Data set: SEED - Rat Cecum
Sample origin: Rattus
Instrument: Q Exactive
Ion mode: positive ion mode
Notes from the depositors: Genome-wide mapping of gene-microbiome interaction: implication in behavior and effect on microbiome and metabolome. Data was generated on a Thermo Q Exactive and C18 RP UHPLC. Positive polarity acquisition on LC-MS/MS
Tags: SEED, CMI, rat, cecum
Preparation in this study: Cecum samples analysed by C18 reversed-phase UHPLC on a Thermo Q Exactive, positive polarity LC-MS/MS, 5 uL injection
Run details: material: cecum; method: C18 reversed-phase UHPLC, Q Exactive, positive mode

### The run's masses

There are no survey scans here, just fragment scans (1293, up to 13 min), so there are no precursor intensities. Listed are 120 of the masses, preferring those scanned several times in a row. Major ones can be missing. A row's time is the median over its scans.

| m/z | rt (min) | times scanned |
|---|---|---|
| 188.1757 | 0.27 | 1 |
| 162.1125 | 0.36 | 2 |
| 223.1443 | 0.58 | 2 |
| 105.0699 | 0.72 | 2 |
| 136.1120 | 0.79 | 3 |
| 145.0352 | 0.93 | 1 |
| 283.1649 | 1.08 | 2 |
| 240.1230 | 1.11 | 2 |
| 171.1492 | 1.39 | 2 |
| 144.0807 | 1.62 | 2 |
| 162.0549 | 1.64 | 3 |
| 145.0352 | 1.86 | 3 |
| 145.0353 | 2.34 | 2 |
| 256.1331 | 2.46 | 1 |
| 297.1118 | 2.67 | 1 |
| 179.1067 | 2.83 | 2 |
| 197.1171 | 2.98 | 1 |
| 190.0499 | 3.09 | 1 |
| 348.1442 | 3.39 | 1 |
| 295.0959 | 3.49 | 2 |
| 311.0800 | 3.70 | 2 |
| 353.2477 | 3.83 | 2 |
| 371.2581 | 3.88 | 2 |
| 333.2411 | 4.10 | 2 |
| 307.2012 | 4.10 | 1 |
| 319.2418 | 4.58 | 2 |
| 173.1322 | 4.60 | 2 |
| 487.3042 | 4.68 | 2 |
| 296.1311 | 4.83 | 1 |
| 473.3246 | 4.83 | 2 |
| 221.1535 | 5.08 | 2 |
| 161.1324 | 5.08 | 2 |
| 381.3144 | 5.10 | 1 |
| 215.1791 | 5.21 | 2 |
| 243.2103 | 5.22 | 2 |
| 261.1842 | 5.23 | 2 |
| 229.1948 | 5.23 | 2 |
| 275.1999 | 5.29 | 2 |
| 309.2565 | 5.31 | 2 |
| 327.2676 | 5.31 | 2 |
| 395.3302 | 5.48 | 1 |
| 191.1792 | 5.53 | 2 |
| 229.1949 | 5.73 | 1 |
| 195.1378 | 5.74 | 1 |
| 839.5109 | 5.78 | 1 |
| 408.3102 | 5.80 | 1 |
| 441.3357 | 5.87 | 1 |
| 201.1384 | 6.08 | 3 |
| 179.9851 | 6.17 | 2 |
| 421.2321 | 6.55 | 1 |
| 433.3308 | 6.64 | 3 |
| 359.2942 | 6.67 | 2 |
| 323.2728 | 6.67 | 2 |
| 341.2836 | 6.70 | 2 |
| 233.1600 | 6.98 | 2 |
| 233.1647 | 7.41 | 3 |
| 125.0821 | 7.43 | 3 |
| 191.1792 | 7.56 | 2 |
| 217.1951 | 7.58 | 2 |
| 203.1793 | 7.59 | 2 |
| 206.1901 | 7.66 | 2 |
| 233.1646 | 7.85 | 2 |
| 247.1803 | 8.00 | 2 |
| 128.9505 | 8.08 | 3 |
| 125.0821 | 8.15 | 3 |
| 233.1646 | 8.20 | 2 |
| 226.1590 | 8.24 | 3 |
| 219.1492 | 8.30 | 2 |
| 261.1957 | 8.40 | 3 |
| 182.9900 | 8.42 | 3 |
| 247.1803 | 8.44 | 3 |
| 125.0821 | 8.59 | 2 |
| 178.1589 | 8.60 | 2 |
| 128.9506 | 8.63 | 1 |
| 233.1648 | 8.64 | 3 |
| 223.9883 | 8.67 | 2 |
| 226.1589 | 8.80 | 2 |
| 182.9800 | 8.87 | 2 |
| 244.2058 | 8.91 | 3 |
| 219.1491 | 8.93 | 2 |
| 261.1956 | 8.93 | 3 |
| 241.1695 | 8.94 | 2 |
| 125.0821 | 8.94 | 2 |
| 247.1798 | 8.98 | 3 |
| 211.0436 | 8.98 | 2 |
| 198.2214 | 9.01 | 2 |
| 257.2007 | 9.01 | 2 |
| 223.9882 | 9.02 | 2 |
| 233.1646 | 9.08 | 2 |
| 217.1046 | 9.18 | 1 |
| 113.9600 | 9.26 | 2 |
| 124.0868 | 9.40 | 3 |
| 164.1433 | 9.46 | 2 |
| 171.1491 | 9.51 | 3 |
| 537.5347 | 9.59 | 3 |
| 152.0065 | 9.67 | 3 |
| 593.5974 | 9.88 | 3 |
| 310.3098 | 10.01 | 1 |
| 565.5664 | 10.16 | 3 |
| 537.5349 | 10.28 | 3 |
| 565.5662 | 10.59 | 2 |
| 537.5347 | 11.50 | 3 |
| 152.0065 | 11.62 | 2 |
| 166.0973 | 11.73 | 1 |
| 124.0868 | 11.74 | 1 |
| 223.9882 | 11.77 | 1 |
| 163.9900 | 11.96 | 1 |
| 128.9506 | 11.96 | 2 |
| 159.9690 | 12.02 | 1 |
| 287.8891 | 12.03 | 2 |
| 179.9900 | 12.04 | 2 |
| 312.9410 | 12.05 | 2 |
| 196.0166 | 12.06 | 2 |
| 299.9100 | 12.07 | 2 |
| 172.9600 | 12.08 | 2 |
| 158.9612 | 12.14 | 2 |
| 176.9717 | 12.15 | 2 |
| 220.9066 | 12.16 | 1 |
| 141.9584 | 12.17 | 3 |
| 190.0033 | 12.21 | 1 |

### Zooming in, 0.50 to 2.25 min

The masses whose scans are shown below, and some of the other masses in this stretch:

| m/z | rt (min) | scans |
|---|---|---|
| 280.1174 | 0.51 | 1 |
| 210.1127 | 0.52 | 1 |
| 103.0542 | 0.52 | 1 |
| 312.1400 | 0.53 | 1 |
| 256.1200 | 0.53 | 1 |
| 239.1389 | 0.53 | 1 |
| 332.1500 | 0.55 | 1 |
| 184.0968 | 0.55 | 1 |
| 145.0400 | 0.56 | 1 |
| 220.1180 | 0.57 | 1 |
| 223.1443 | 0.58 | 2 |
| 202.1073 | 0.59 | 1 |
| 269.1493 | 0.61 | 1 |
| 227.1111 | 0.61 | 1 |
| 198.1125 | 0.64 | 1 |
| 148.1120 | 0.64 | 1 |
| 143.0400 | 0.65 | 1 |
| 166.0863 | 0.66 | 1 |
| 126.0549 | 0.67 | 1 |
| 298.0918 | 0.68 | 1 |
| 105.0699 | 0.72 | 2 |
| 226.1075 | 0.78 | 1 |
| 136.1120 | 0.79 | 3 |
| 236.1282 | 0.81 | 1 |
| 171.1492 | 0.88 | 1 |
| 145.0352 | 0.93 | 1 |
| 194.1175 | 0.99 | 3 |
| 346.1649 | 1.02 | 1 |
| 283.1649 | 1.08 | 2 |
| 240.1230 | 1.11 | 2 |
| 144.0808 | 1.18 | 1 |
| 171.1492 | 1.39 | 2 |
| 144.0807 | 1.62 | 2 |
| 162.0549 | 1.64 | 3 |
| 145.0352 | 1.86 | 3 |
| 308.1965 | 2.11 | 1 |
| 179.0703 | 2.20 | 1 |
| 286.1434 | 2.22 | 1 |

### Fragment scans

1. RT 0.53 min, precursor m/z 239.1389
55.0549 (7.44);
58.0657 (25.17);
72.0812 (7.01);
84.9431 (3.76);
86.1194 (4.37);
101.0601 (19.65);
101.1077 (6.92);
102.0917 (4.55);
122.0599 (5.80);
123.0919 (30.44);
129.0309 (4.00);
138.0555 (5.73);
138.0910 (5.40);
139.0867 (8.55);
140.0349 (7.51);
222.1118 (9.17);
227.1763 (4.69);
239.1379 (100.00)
Composition C12H19N2O3+; not identified further.
Annotated peaks:
  239.1379 precursor
  222.1118 C12H16NO3+
  140.0349 C6H6NO3+
  139.0867 C7H11N2O+
  138.0910 C8H12NO+
  138.0555 C7H8NO2+
  123.0919 C7H11N2+
  122.0599 C7H8NO+
  102.0917 C5H12NO+
  101.1077 C5H13N2+
  101.0601 C5H9O2+
  72.0812 C4H10N+
  58.0657 C3H8N+
  55.0549 C4H7+

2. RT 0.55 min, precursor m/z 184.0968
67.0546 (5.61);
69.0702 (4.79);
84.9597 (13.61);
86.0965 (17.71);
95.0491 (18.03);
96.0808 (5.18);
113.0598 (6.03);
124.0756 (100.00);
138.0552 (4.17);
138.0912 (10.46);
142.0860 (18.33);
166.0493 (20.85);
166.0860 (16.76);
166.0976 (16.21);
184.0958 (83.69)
Composition C9H14NO3+; not identified further.
Annotated peaks:
  184.0958 precursor
  166.0860 C9H12NO2+
  142.0860 C7H12NO2+
  138.0912 C8H12NO+
  138.0552 C7H8NO2+
  124.0756 C7H10NO+
  113.0598 C6H9O2+
  96.0808 C6H10N+
  95.0491 C6H7O+
  86.0965 C5H12N+
  69.0702 C5H9+
  67.0546 C5H7+

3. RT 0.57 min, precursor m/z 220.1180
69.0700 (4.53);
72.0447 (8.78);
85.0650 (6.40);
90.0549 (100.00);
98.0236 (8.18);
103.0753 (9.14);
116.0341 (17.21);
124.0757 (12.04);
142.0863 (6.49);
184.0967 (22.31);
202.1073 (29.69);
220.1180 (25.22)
[M+H]+ of pantothenic acid (C9H17NO5); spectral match. CC(C)(CO)C(O)C(=O)NCCC(=O)O. (Organic oxygen compounds > Organooxygen compounds).
Annotated peaks:
  220.1180 precursor
  202.1073 C9H16NO4+
  184.0967 C9H14NO3+
  142.0863 C7H12NO2+
  124.0757 C7H10NO+
  116.0341 C4H6NO3+ (piece *C(=O)NCCC(=O)O)
  103.0753 C5H11O2+ (piece *C(O)C(C)(C)CO)
  98.0236 C4H4NO2+
  90.0549 C3H8NO2+
  85.0650 C5H9O+
  72.0447 C3H6NO+
  69.0700 C5H9+

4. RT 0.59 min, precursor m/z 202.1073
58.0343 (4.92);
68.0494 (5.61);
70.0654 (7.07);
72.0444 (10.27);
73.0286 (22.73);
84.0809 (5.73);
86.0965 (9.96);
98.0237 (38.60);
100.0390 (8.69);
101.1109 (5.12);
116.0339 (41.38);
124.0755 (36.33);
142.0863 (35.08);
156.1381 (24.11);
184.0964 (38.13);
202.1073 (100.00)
Comes out with scan 3, and the two masses fit one molecule, C9H17NO5, as [M+H]+ there and [M+H-H2O]+ here. The ion is then C9H16NO4+.
Annotated peaks:
  202.1073 precursor
  184.0964 C9H14NO3+
  142.0863 C7H12NO2+
  124.0755 C7H10NO+
  116.0339 C4H6NO3+
  100.0390 C4H6NO2+
  98.0237 C4H4NO2+
  86.0965 C5H12N+
  84.0809 C5H10N+
  73.0286 C3H5O2+
  72.0444 C3H6NO+
  70.0654 C4H8N+
  68.0494 C4H6N+

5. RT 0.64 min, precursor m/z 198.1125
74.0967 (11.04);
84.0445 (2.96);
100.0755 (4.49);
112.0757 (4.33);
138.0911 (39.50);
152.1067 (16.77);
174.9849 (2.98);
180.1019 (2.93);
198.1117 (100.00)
Composition C10H16NO3+; not identified further.
Annotated peaks:
  198.1117 precursor
  180.1019 C10H14NO2+
  152.1067 C9H14NO+
  138.0911 C8H12NO+
  112.0757 C6H10NO+
  100.0755 C5H10NO+
  84.0445 C4H6NO+
  74.0967 C4H12N+

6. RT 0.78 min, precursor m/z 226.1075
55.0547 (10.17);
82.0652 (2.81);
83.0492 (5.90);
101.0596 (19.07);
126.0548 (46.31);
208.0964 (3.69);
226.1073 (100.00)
Best ion formula, uncertain: C11H16NO4+.
Possible structures for C11H15NO4 [M+H]+ (probability):
  5-(3-hydroxy-2-methyl-4-oxo-1-pyridinyl)pentanoic acid, Cc1c(O)c(=O)ccn1CCCCC(=O)O: 0.35
  not listed: 0.65
Annotated peaks:
  226.1073 precursor
  208.0964 C11H14NO3+
  126.0548 C6H8NO2+
  101.0596 C5H9O2+
  83.0492 C5H7O+
  82.0652 C5H8N+
  55.0547 C4H7+

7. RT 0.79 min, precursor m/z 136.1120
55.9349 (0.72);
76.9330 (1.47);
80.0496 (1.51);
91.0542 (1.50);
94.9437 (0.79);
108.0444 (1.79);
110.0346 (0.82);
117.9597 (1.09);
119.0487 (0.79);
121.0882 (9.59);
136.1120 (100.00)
Composition C9H14N+; not identified further.
Annotated peaks:
  136.1120 precursor
  121.0882 C8H11N+•
  91.0542 C7H7+
  80.0496 C5H6N+

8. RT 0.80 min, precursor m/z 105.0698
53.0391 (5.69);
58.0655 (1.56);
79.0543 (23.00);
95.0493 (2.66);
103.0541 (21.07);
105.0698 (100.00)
Composition C8H9+; not identified further.
Annotated peaks:
  105.0698 precursor
  79.0543 C6H7+
  53.0391 C4H5+

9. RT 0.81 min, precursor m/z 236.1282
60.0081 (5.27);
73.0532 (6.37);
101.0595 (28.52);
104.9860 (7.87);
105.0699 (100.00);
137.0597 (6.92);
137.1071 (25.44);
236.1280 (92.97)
Composition C13H18NO3+; not identified further.
Annotated peaks:
  236.1280 precursor
  137.0597 C8H9O2+
  105.0699 C8H9+
  101.0595 C5H9O2+
  60.0081 CH2NO2+

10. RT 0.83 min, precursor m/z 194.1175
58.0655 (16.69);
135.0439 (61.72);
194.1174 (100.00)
Composition C11H16NO2+; not identified further.
Annotated peaks:
  194.1174 precursor
  135.0439 C8H7O2+
  58.0655 C3H8N+

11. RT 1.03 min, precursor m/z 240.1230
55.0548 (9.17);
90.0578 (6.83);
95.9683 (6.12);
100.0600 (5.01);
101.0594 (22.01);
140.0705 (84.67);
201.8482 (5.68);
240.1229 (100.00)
Composition C12H18NO4+; not identified further.
Possible structures for C12H17NO4 [M+H]+ (probability):
  CCc1c(O)c(=O)ccn1CCCCC(=O)O (in silico): 0.17
  not listed: 0.83
Annotated peaks:
  240.1229 precursor
  140.0705 C7H10NO2+
  101.0594 C5H9O2+
  55.0548 C4H7+

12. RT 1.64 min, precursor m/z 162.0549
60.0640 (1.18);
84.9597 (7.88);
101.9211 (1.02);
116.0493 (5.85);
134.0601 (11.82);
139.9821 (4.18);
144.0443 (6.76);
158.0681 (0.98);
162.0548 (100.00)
C9H8NO2+; most likely C9H7NO2 as [M+H]+. No structure assigned.
Annotated peaks:
  162.0548 precursor
  144.0443 C9H6NO+
  134.0601 C8H8NO+
  116.0493 C8H6N+

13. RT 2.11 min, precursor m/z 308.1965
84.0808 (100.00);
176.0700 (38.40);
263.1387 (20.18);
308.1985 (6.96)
Composition C16H26N3O3+; not identified further.
Annotated peaks:
  308.1985 precursor
  263.1387 C14H19N2O3+
  176.0700 C10H10NO2+
  84.0808 C5H10N+

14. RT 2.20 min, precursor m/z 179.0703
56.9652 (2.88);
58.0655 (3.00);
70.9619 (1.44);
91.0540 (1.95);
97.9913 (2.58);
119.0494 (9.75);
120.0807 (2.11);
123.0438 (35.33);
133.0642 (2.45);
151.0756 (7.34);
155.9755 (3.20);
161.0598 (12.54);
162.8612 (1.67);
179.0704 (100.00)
C10H11O3+; most likely C10H10O3 as [M+H]+. No structure assigned.
Possible structures for C10H10O3 [M+H]+ (probability):
  5,6-dihydroxy-2-methyl-2,3-dihydroinden-1-one, CC1Cc2cc(O)c(O)cc2C1=O: 0.18
  3-(3,4-dihydroxyphenyl)-2-methylprop-2-enal, CC(C=O)=Cc1ccc(O)c(O)c1: 0.04
  6,7-dihydroxy-3,4-dihydro-2H-naphthalen-1-one, O=C1CCCc2cc(O)c(O)cc21: 0.03
  not listed: 0.75
Annotated peaks:
  179.0704 precursor
  161.0598 C10H9O2+
  151.0756 C9H11O2+
  133.0642 C9H9O+
  123.0438 C7H7O2+
  119.0494 C8H7O+
  91.0540 C7H7+

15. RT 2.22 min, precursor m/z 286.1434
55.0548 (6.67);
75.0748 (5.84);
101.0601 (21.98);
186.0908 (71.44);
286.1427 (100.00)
Composition C17H20NO3+; not identified further.
Annotated peaks:
  286.1427 precursor
  186.0908 C12H12NO+
  101.0601 C5H9O2+
  55.0548 C4H7+

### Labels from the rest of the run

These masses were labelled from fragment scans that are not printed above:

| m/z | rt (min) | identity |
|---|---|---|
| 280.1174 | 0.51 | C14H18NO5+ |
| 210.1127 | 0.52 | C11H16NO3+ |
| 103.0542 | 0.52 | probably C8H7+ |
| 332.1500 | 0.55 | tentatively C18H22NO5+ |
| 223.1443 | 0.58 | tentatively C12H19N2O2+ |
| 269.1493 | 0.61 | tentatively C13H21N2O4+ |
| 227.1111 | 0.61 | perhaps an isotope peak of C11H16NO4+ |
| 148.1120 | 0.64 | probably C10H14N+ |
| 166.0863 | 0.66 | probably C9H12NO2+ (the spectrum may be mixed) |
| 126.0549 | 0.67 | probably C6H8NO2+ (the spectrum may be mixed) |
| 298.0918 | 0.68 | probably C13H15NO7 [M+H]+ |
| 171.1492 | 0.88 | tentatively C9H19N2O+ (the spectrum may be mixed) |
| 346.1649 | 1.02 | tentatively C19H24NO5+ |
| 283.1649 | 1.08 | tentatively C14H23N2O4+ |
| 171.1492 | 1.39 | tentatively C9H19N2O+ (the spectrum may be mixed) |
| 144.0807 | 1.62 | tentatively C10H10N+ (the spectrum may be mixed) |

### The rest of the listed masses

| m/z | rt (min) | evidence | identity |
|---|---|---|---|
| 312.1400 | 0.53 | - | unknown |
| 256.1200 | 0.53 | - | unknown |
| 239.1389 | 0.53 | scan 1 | C12H19N2O3+ |
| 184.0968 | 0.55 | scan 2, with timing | probably [M+H-2H2O]+ of the molecule that gives 220.1180 (putatively pantothenic acid) |
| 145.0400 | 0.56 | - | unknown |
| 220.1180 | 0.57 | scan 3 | putatively pantothenic acid, C9H17NO5 [M+H]+ |
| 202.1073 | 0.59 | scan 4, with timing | probably [M+H-H2O]+ of the molecule that gives 220.1180 (putatively pantothenic acid) |
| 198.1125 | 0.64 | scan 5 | C10H16NO3+ |
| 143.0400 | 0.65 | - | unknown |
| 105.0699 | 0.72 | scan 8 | C8H9+ |
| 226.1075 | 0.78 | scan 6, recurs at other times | tentatively C11H16NO4+ (perhaps background, or a peak's tail) |
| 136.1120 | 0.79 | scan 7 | C9H14N+ |
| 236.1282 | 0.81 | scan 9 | C13H18NO3+ |
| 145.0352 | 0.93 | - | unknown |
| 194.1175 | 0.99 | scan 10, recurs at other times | C11H16NO2+ (perhaps background, or a peak's tail) |
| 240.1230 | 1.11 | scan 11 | C12H18NO4+ |
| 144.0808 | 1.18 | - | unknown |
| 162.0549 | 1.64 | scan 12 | probably C9H7NO2 [M+H]+ |
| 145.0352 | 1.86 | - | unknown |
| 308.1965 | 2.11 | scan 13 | C16H26N3O3+ |
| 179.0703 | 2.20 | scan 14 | probably C10H10O3 [M+H]+ |
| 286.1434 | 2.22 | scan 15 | C17H20NO3+ |

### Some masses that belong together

- At 0.57 min, 3 masses probably come from one molecule, putatively pantothenic acid (C9H17NO5): 220.1180 [M+H]+, 202.1073 [M+H-H2O]+ and 184.0968 [M+H-2H2O]+.